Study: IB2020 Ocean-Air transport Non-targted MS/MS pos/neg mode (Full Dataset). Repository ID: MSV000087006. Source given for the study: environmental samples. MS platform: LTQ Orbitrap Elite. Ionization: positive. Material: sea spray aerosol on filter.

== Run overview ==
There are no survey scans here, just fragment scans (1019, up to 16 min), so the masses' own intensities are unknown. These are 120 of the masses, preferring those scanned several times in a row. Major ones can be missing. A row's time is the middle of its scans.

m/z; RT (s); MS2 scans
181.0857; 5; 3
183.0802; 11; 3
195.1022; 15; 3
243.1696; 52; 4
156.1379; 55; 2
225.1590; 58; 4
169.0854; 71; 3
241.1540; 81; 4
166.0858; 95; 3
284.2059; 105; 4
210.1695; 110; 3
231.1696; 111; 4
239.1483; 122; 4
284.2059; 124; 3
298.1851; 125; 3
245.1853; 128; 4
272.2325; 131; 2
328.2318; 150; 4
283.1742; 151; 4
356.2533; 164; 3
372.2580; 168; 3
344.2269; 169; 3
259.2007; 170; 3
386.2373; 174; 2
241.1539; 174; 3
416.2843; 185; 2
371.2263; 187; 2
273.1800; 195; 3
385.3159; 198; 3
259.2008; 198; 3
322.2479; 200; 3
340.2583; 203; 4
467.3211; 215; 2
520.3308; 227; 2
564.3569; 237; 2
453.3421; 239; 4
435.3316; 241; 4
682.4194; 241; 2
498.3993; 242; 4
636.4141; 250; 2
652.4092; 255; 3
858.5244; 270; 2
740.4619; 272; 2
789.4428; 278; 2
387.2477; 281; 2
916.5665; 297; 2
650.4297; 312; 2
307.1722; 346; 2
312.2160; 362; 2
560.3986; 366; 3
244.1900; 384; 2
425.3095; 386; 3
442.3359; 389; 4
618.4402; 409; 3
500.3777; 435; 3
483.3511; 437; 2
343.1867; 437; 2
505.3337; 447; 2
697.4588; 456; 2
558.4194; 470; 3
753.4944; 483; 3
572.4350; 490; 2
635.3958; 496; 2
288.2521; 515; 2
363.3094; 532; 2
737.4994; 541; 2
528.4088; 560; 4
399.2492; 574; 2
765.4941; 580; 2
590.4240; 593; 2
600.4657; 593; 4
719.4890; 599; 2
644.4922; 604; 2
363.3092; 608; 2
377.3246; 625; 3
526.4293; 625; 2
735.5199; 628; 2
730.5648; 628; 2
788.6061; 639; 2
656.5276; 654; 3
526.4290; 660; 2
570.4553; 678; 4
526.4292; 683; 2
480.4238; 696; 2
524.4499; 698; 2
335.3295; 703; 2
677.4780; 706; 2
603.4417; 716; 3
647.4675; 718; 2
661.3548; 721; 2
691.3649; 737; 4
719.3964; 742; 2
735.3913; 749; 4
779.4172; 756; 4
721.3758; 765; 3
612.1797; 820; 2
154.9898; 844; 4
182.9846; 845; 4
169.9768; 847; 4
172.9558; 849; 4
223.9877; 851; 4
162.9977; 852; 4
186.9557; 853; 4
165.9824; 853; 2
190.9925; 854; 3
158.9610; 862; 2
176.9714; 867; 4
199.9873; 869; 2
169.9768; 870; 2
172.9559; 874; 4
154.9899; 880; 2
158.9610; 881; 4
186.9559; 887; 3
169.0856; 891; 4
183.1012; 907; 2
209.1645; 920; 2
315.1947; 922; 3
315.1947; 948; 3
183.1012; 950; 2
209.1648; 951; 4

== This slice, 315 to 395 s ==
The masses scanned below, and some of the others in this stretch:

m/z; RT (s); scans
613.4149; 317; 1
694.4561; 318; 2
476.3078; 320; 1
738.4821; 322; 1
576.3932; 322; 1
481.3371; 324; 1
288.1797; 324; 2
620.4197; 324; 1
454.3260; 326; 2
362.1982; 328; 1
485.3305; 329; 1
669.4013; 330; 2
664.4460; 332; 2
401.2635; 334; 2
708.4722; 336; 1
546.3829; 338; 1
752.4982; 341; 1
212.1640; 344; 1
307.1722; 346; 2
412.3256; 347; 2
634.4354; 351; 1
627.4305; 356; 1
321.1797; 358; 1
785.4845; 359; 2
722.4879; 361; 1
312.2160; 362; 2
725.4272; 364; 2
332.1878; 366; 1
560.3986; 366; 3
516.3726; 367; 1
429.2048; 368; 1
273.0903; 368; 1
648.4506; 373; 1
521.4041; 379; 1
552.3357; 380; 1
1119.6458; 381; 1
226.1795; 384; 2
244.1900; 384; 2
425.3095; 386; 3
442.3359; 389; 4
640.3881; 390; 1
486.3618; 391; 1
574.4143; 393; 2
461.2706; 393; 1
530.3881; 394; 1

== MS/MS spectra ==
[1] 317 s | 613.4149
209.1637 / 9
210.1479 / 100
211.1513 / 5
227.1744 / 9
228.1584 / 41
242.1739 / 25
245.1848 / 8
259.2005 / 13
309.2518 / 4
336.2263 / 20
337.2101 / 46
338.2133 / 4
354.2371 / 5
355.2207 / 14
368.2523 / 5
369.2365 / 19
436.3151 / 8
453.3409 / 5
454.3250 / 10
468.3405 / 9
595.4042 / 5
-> C31H57N4O8+; most likely C31H56N4O8 as [M+H]+. No structure assigned. (p = 0.89). Class: Fatty Acyls.
Peak assignments:
209.1637 C12H21N2O+
210.1479 C12H20NO2+
227.1744 C12H23N2O2+
228.1584 C12H22NO3+
242.1739 C13H24NO3+
245.1848 C12H25N2O3+
259.2005 C13H27N2O3+
309.2518 C18H33N2O2+
336.2263 C18H30N3O3+
337.2101 C18H29N2O4+
354.2371 C18H32N3O4+
355.2207 C18H31N2O5+
368.2523 C19H34N3O4+
369.2365 C19H33N2O5+
436.3151 C24H42N3O4+
454.3250 C24H44N3O5+
468.3405 C25H46N3O5+
595.4042 C31H55N4O7+

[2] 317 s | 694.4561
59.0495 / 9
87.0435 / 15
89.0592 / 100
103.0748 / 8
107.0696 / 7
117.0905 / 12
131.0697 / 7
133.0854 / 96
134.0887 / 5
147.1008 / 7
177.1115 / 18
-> C31H68NO15+; most likely C31H64O15 as [M+NH4]+. No structure assigned. (p = 0.85). Class: Organooxygen compounds.
Peak assignments:
59.0495 C3H7O+
87.0435 C4H7O2+
89.0592 C4H9O2+
103.0748 C5H11O2+
107.0696 C4H11O3+
117.0905 C6H13O2+
131.0697 C6H11O3+
133.0854 C6H13O3+
147.1008 C7H15O3+
177.1115 C8H17O4+

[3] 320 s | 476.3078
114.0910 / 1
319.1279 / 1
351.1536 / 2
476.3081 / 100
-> The ion is C24H43N3NaO5+. This ion alone may not settle the call.

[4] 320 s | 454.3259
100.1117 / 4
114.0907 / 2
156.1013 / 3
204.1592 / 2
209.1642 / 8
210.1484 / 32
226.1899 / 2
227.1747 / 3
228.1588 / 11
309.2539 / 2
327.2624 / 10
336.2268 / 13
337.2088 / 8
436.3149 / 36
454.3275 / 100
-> C24H44N3O5+; most likely C24H43N3O5 as [M+H]+. No structure assigned. (p = 0.98).
Peak assignments:
100.1117 C6H14N+
114.0907 C6H12NO+
156.1013 C8H14NO2+
204.1592 C10H22NO3+
209.1642 C12H21N2O+
210.1484 C12H20NO2+
226.1899 C12H24N3O+
227.1747 C12H23N2O2+
228.1588 C12H22NO3+
327.2624 C18H35N2O3+
336.2268 C18H30N3O3+
436.3149 C24H42N3O4+
454.3275 precursor

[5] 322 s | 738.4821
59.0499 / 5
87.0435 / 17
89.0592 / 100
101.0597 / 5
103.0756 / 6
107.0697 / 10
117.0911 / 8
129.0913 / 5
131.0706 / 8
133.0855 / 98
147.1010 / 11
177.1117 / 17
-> C33H72NO16+; most likely C33H68O16 as [M+NH4]+. No structure assigned. (p = 0.81). Class: Organooxygen compounds.
Peak assignments:
87.0435 C4H7O2+
89.0592 C4H9O2+
101.0597 C5H9O2+
103.0756 C5H11O2+
107.0697 C4H11O3+
117.0911 C6H13O2+
129.0913 C7H13O2+
131.0706 C6H11O3+
133.0855 C6H13O3+
147.1010 C7H15O3+
177.1117 C8H17O4+
Ranked candidates for C33H68O16 [M+NH4]+:
CCCOCCOCCOCCOCCOCCOCCOCCOCCOCCOCCOCCOCCOCCOCCOCCO, p=0.20
something else, p=0.80

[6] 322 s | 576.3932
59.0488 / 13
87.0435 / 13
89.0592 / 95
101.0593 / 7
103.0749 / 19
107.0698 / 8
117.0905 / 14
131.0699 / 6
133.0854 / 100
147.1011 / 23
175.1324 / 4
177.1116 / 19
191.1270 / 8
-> C26H58NO12+; most likely C26H54O12 as [M+NH4]+. No structure assigned. (p = 0.96). Class: Organooxygen compounds.
Peak assignments:
59.0488 C3H7O+
87.0435 C4H7O2+
89.0592 C4H9O2+
101.0593 C5H9O2+
103.0749 C5H11O2+
107.0698 C4H11O3+
117.0905 C6H13O2+
131.0699 C6H11O3+
133.0854 C6H13O3+
147.1011 C7H15O3+
175.1324 C9H19O3+
177.1116 C8H17O4+
191.1270 C9H19O4+
Ranked candidates for C26H54O12 [M+NH4]+:
COCCOCCOCCOCCOCCOCCOCCOCCOCCOCCOCCOC(C)C, p=0.21
CCCOCCOCCOCCOCCOCCOCCOCCOCCOCCOCCOCCOC, p=0.09
CCCOCCOCCOCCOCC(COCCOCCOCCOC)OCCOCCOCCOC, p=0.04
something else, p=0.66

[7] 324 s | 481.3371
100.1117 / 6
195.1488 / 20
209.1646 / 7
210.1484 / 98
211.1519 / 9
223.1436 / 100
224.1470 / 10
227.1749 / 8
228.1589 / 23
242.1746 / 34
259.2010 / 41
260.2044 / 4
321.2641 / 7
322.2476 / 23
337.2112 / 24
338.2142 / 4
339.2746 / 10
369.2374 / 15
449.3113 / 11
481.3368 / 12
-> Best ion formula, uncertain: C25H45N4O5+. (p = 0.63).
Peak assignments:
100.1117 C6H14N+
195.1488 C11H19N2O+
209.1646 C12H21N2O+
210.1484 C12H20NO2+
223.1436 C12H19N2O2+
227.1749 C12H23N2O2+
228.1589 C12H22NO3+
242.1746 C13H24NO3+
259.2010 C13H27N2O3+
321.2641 C18H33N4O+
322.2476 C18H32N3O2+
337.2112 C18H29N2O4+
339.2746 C18H35N4O2+
369.2374 C19H33N2O5+
449.3113 C24H41N4O4+
481.3368 precursor

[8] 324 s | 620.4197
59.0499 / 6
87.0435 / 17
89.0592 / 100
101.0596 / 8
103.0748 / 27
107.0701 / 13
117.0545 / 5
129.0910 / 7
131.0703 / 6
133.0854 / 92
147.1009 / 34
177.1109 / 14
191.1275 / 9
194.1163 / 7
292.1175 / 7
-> C28H62NO13+; most likely C28H58O13 as [M+NH4]+. No structure assigned. (p = 0.94).
Peak assignments:
87.0435 C4H7O2+
89.0592 C4H9O2+
101.0596 C5H9O2+
103.0748 C5H11O2+
107.0701 C4H11O3+
117.0545 C5H9O3+
129.0910 C7H13O2+
131.0703 C6H11O3+
133.0854 C6H13O3+
147.1009 C7H15O3+
177.1109 C8H17O4+
191.1275 C9H19O4+
194.1163 C11H16NO2+
292.1175 C15H18NO5+

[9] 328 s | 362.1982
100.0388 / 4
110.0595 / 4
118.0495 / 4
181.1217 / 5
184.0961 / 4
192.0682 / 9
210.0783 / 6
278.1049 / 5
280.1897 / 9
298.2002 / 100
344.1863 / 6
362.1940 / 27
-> Best ion formula, uncertain: C17H32NO5S+. A better scan would help confirm this. (p = 0.79).
Peak assignments:
100.0388 C4H6NO2+
110.0595 C6H8NO+
118.0495 C4H8NO3+
181.1217 C11H17O2+
184.0961 C9H14NO3+
192.0682 C7H14NO3S+
210.0783 C7H16NO4S+
278.1049 C11H20NO5S+
280.1897 C16H26NO3+
298.2002 C16H28NO4+
362.1940 precursor

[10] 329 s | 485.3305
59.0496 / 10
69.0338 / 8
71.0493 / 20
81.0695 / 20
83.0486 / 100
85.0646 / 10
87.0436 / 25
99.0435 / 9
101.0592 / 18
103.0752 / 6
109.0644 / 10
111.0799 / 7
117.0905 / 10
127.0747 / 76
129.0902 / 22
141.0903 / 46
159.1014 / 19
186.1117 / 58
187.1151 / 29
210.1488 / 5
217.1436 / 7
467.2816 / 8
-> C23H49O10+; most likely C23H48O10 as [M+H]+. No structure assigned. A better scan would help confirm this. (p = 0.86).
Peak assignments:
59.0496 C3H7O+
69.0338 C4H5O+
71.0493 C4H7O+
81.0695 C6H9+
83.0486 C5H7O+
85.0646 C5H9O+
87.0436 C4H7O2+
99.0435 C5H7O2+
101.0592 C5H9O2+
103.0752 C5H11O2+
109.0644 C7H9O+
111.0799 C7H11O+
117.0905 C6H13O2+
127.0747 C7H11O2+
129.0902 C7H13O2+
141.0903 C8H13O2+
159.1014 C8H15O3+

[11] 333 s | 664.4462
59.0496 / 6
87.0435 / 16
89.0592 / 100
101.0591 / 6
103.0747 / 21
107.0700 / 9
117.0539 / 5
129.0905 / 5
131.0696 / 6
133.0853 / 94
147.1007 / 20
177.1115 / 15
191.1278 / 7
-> C30H66NO14+; most likely C30H62O14 as [M+NH4]+. No structure assigned. (p = 0.96). Class: Organooxygen compounds.
Peak assignments:
59.0496 C3H7O+
87.0435 C4H7O2+
89.0592 C4H9O2+
101.0591 C5H9O2+
103.0747 C5H11O2+
107.0700 C4H11O3+
117.0539 C5H9O3+
129.0905 C7H13O2+
131.0696 C6H11O3+
133.0853 C6H13O3+
147.1007 C7H15O3+
177.1115 C8H17O4+
191.1278 C9H19O4+

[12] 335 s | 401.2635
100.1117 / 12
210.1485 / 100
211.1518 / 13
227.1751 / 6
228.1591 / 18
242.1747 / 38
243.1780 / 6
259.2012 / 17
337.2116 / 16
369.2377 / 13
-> C20H37N2O6+; most likely C20H36N2O6 as [M+H]+. No structure assigned. (p = 0.97). Class: Fatty Acyls.
Peak assignments:
100.1117 C6H14N+
210.1485 C12H20NO2+
227.1751 C12H23N2O2+
228.1591 C12H22NO3+
242.1747 C13H24NO3+
259.2012 C13H27N2O3+
337.2116 C18H29N2O4+
369.2377 C19H33N2O5+
Ranked candidates for C20H36N2O6 [M+H]+:
COC(=O)CCCCC(=O)NCCCCCCNC(=O)CCCCC(=O)OC, p=0.24
O=C(O)CCCCCC(=O)NCCCCCCNC(=O)CCCCCC(=O)O, p=0.03
something else, p=0.73

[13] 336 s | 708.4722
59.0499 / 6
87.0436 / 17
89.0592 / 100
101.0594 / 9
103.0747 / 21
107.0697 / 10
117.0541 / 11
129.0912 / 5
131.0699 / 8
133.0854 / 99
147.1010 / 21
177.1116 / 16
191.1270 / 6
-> C32H70NO15+; most likely C32H66O15 as [M+NH4]+. No structure assigned. (p = 0.84). Class: Organooxygen compounds.
Peak assignments:
87.0436 C4H7O2+
89.0592 C4H9O2+
101.0594 C5H9O2+
103.0747 C5H11O2+
107.0697 C4H11O3+
117.0541 C5H9O3+
129.0912 C7H13O2+
131.0699 C6H11O3+
133.0854 C6H13O3+
147.1010 C7H15O3+
177.1116 C8H17O4+
191.1270 C9H19O4+

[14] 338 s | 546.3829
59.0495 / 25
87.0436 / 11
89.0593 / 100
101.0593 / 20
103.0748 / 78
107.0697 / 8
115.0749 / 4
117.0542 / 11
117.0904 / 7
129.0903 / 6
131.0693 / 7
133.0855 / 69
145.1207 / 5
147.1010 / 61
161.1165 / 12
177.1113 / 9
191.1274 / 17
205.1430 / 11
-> C25H56NO11+; most likely C25H52O11 as [M+NH4]+. No structure assigned. (p = 0.95). Class: Organooxygen compounds.
Peak assignments:
59.0495 C3H7O+
87.0436 C4H7O2+
89.0593 C4H9O2+
101.0593 C5H9O2+
103.0748 C5H11O2+
107.0697 C4H11O3+
115.0749 C6H11O2+
117.0542 C5H9O3+
117.0904 C6H13O2+
129.0903 C7H13O2+
131.0693 C6H11O3+
133.0855 C6H13O3+
145.1207 C8H17O2+
147.1010 C7H15O3+
161.1165 C8H17O3+
177.1113 C8H17O4+
191.1274 C9H19O4+
205.1430 C10H21O4+

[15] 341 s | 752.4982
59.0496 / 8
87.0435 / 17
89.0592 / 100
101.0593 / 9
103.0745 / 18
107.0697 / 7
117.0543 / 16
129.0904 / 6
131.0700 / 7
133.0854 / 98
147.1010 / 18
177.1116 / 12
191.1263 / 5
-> C34H74NO16+; most likely C34H70O16 as [M+NH4]+. No structure assigned. (p = 0.82). Class: Organooxygen compounds.
Peak assignments:
59.0496 C3H7O+
87.0435 C4H7O2+
89.0592 C4H9O2+
101.0593 C5H9O2+
103.0745 C5H11O2+
107.0697 C4H11O3+
117.0543 C5H9O3+
129.0904 C7H13O2+
131.0700 C6H11O3+
133.0854 C6H13O3+
147.1010 C7H15O3+
177.1116 C8H17O4+
191.1263 C9H19O4+

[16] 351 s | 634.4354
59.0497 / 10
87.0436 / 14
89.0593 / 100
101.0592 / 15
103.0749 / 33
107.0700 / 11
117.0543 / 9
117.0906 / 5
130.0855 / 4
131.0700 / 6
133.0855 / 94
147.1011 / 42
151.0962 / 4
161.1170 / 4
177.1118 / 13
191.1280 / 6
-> C29H64NO13+; most likely C29H60O13 as [M+NH4]+. No structure assigned. (p = 0.86).
Peak assignments:
59.0497 C3H7O+
87.0436 C4H7O2+
89.0593 C4H9O2+
101.0592 C5H9O2+
103.0749 C5H11O2+
107.0700 C4H11O3+
117.0543 C5H9O3+
117.0906 C6H13O2+
131.0700 C6H11O3+
133.0855 C6H13O3+
147.1011 C7H15O3+
151.0962 C6H15O4+
161.1170 C8H17O3+
177.1118 C8H17O4+
Ranked candidates for C29H60O13 [M+NH4]+:
CCCCOCCOCCOCCOCCOCCOCCOCCOCCOCCOCCOCCOCCOC, p=0.13
something else, p=0.87

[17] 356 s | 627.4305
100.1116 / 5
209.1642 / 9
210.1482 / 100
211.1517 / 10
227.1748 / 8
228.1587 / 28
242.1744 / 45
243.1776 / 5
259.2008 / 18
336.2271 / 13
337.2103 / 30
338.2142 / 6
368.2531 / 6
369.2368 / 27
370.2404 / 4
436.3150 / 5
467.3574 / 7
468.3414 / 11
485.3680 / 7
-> C32H59N4O8+; most likely C32H58N4O8 as [M+H]+. No structure assigned. (p = 0.96). Class: Fatty Acyls.
Peak assignments:
100.1116 C6H14N+
209.1642 C12H21N2O+
210.1482 C12H20NO2+
227.1748 C12H23N2O2+
228.1587 C12H22NO3+
242.1744 C13H24NO3+
259.2008 C13H27N2O3+
336.2271 C18H30N3O3+
337.2103 C18H29N2O4+
368.2531 C19H34N3O4+
369.2368 C19H33N2O5+
436.3150 C24H42N3O4+
467.3574 C25H47N4O4+
468.3414 C25H46N3O5+
485.3680 C25H49N4O5+

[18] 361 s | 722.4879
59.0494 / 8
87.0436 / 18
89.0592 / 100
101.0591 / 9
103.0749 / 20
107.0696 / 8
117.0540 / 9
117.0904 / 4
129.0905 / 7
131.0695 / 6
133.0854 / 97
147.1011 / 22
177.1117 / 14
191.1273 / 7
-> Fragments with one fitting formula: 147.1011 C7H15O3+, 133.0854 C6H13O3+, 131.0695 C6H11O3+, 129.0905 C7H13O2+, 117.0540 C5H9O3+, 107.0696 C4H11O3+, 103.0749 C5H11O2+, 101.0591 C5H9O2+, 89.0592 C4H9O2+, 87.0436 C4H7O2+. Commonly read as 133.0854 (polyethylene glycol unit), 89.0592 (polyethylene glycol unit), though other structures fit. Formula: undetermined. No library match.

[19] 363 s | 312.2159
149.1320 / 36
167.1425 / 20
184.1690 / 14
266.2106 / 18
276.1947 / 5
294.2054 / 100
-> The ion is C17H30NO4+. (p = 1.00).
Peak assignments:
149.1320 C11H17+
167.1425 C11H19O+
184.1690 C11H22NO+
266.2106 C16H28NO2+
276.1947 C17H26NO2+
294.2054 C17H28NO3+

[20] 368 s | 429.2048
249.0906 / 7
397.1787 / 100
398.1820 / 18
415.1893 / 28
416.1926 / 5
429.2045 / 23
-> Losses from the precursor: CH4O to 397.1787. Candidate ion formulas, none certain: C28H29O4+, score 0.61. The first would be C28H28O4 as [M+H]+. Under C28H29O4+: fragment formulas: 415.1893 C27H27O4+, 397.1787 C27H25O3+, 249.0906 C17H13O2+. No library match.

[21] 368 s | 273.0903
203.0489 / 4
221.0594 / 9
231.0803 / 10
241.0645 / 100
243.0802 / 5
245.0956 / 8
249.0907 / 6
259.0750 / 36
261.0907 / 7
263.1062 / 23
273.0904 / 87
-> Best ion formula, uncertain: C19H13O2+. (p = 0.55).
Peak assignments:
221.0594 C15H9O2+
231.0803 C17H11O+
243.0802 C18H11O+
245.0956 C18H13O+
259.0750 C18H11O2+
273.0904 precursor

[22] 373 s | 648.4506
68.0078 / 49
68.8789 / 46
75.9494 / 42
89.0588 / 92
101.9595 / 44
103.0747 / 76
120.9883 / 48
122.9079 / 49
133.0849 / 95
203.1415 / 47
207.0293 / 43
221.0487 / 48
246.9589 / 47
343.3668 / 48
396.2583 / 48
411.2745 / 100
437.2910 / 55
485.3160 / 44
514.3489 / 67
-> The ion is C30H66NO13+. A better scan would help confirm this.

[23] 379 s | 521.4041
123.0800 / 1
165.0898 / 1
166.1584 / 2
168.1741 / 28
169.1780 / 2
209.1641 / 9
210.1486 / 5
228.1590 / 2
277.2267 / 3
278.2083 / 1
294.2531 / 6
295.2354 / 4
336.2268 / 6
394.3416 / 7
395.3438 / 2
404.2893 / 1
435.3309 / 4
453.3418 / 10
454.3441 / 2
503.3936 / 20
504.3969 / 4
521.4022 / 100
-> C29H53N4O4+; most likely C29H52N4O4 as [M+H]+. No structure assigned. (p = 0.80).
Peak assignments:
123.0800 C8H11O+
165.0898 C10H13O2+
166.1584 C11H20N+
168.1741 C11H22N+
209.1641 C12H21N2O+
210.1486 C12H20NO2+
228.1590 C12H22NO3+
277.2267 C17H29N2O+
294.2531 C17H32N3O+
336.2268 C18H30N3O3+
394.3416 C23H44N3O2+
404.2893 C23H38N3O3+
435.3309 C24H43N4O3+
453.3418 C24H45N4O4+
503.3936 C29H51N4O3+
521.4022 precursor

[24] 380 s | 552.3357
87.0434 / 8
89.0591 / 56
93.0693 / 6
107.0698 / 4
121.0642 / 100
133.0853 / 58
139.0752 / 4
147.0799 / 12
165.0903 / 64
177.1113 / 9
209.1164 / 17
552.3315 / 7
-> Likely OCCOCCOCCOCCOCCOCCOCCOCCOCCOCCOc1ccccc1 (C26H46O11, [M+NH4]+). (p = 0.74). Class: Phenol ethers.
Peak assignments:
87.0434 C4H7O2+
89.0591 C4H9O2+
93.0693 C7H9+
107.0698 C4H11O3+
121.0642 C8H9O+
133.0853 C6H13O3+
139.0752 C8H11O2+
147.0799 C10H11O+
165.0903 C10H13O2+
177.1113 C8H17O4+
209.1164 C12H17O3+
552.3315 precursor
Ranked candidates for C26H46O11 [M+NH4]+:
OCCOCCOCCOCCOCCOCCOCCOCCOCCOCCOc1ccccc1, p=0.74
something else, p=0.26

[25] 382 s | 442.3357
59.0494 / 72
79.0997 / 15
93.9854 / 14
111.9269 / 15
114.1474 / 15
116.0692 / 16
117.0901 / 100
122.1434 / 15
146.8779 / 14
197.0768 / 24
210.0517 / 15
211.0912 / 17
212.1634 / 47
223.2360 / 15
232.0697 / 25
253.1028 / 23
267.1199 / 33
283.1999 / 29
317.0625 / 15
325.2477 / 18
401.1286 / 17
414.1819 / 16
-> Best ion formula, uncertain: C21H48NO8+.

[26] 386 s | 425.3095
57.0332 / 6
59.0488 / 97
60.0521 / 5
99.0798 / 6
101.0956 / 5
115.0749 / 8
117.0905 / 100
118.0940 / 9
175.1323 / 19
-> Neutral formula C21H44O8 ([M+H]+); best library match PPG (7), SMILES CC(O)COC(C)COC(C)COC(C)COC(C)COC(C)COC(C)CO.
Peak assignments:
57.0332 C3H5O+
59.0488 C3H7O+
99.0798 C6H11O+
101.0956 C6H13O+
117.0905 C6H13O2+
175.1323 C9H19O3+

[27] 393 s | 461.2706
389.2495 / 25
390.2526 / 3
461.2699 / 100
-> C21H42NaO9+; most likely C21H42O9 as [M+Na]+. No structure assigned. (p = 0.99).
Peak assignments:
389.2495 C18H38NaO7+
461.2699 precursor
Ranked candidates for C21H42O9 [M+Na]+:
CCCCCCOCCOCCOCCOCCOCCOCCOCCC(=O)O, p=0.49
CC(O)COC(C)COC(C)COC(C)COC(C)COC(C)COCCC(=O)O, p=0.04
CC(O)COC(C)COC(C)COC(C)COC(C)COC(C)COC(C)C(=O)O (in silico), p=0.04
something else, p=0.43

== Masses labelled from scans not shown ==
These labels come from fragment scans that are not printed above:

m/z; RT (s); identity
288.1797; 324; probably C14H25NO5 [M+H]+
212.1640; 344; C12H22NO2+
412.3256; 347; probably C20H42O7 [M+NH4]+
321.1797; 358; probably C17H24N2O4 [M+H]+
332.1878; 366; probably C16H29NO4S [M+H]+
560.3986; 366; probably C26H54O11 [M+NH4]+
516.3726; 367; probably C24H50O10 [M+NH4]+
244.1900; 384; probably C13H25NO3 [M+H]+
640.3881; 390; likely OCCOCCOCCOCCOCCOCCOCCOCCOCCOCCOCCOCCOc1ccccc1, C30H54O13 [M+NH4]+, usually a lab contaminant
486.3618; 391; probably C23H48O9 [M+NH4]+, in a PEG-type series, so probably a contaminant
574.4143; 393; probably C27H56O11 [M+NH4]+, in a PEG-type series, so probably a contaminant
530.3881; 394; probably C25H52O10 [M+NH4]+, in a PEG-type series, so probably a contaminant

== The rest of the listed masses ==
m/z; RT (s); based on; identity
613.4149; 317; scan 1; probably C31H56N4O8 [M+H]+
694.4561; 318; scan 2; probably C31H64O15 [M+NH4]+
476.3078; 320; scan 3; probably C24H43N3NaO5+
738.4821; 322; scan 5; probably C33H68O16 [M+NH4]+
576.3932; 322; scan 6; probably C26H54O12 [M+NH4]+, in a PEG-type series, so probably a contaminant
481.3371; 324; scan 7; tentatively C25H45N4O5+
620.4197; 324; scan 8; probably C28H58O13 [M+NH4]+, in a PEG-type series, so probably a contaminant
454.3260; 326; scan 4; probably C24H43N3O5 [M+H]+
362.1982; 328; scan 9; tentatively C17H32NO5S+
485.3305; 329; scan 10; probably C23H48O10 [M+H]+
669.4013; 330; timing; probably [M+Na]+ of the molecule that gives 664.4460 (C30H62O14), in a PEG-type series, so probably a contaminant
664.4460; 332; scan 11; probably C30H62O14 [M+NH4]+, in a PEG-type series, so probably a contaminant
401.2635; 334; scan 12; probably C20H36N2O6 [M+H]+
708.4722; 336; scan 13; probably C32H66O15 [M+NH4]+, in a PEG-type series, so probably a contaminant
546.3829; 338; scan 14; probably C25H52O11 [M+NH4]+
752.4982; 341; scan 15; probably C34H70O16 [M+NH4]+, in a PEG-type series, so probably a contaminant
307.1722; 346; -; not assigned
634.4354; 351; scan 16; probably C29H60O13 [M+NH4]+
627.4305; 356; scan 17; probably C32H58N4O8 [M+H]+
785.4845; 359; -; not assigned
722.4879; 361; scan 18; not assigned
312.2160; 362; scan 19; C17H30NO4+
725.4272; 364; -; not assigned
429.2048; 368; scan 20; not assigned
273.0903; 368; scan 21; tentatively C19H13O2+
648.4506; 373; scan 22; probably C30H66NO13+
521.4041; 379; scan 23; probably C29H52N4O4 [M+H]+
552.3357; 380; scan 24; likely OCCOCCOCCOCCOCCOCCOCCOCCOCCOCCOc1ccccc1, C26H46O11 [M+NH4]+, usually a lab contaminant
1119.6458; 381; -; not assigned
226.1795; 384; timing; probably [M+H-H2O]+ of the molecule that gives 244.1900 (C13H25NO3)
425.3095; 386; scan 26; putatively PPG (7), C21H44O8 [M+H]+, usually a lab contaminant
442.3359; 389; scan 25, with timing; probably [M+NH4]+ of the molecule that gives 425.3095 (putatively PPG (7)), usually a lab contaminant
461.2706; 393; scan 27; probably C21H42O9 [M+Na]+

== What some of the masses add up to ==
- At 332 s, 2 masses probably come from one molecule, C30H62O14, in a PEG-type series, so probably a contaminant: 664.4460 [M+NH4]+ and 669.4013 [M+Na]+.
- At 384 s, 2 masses probably come from one molecule, C13H25NO3: 244.1900 [M+H]+ and 226.1795 [M+H-H2O]+.
- At 386 s, 2 masses probably come from one molecule, putatively PPG (7) (C21H44O8), usually a lab contaminant: 425.3095 [M+H]+ and 442.3359 [M+NH4]+.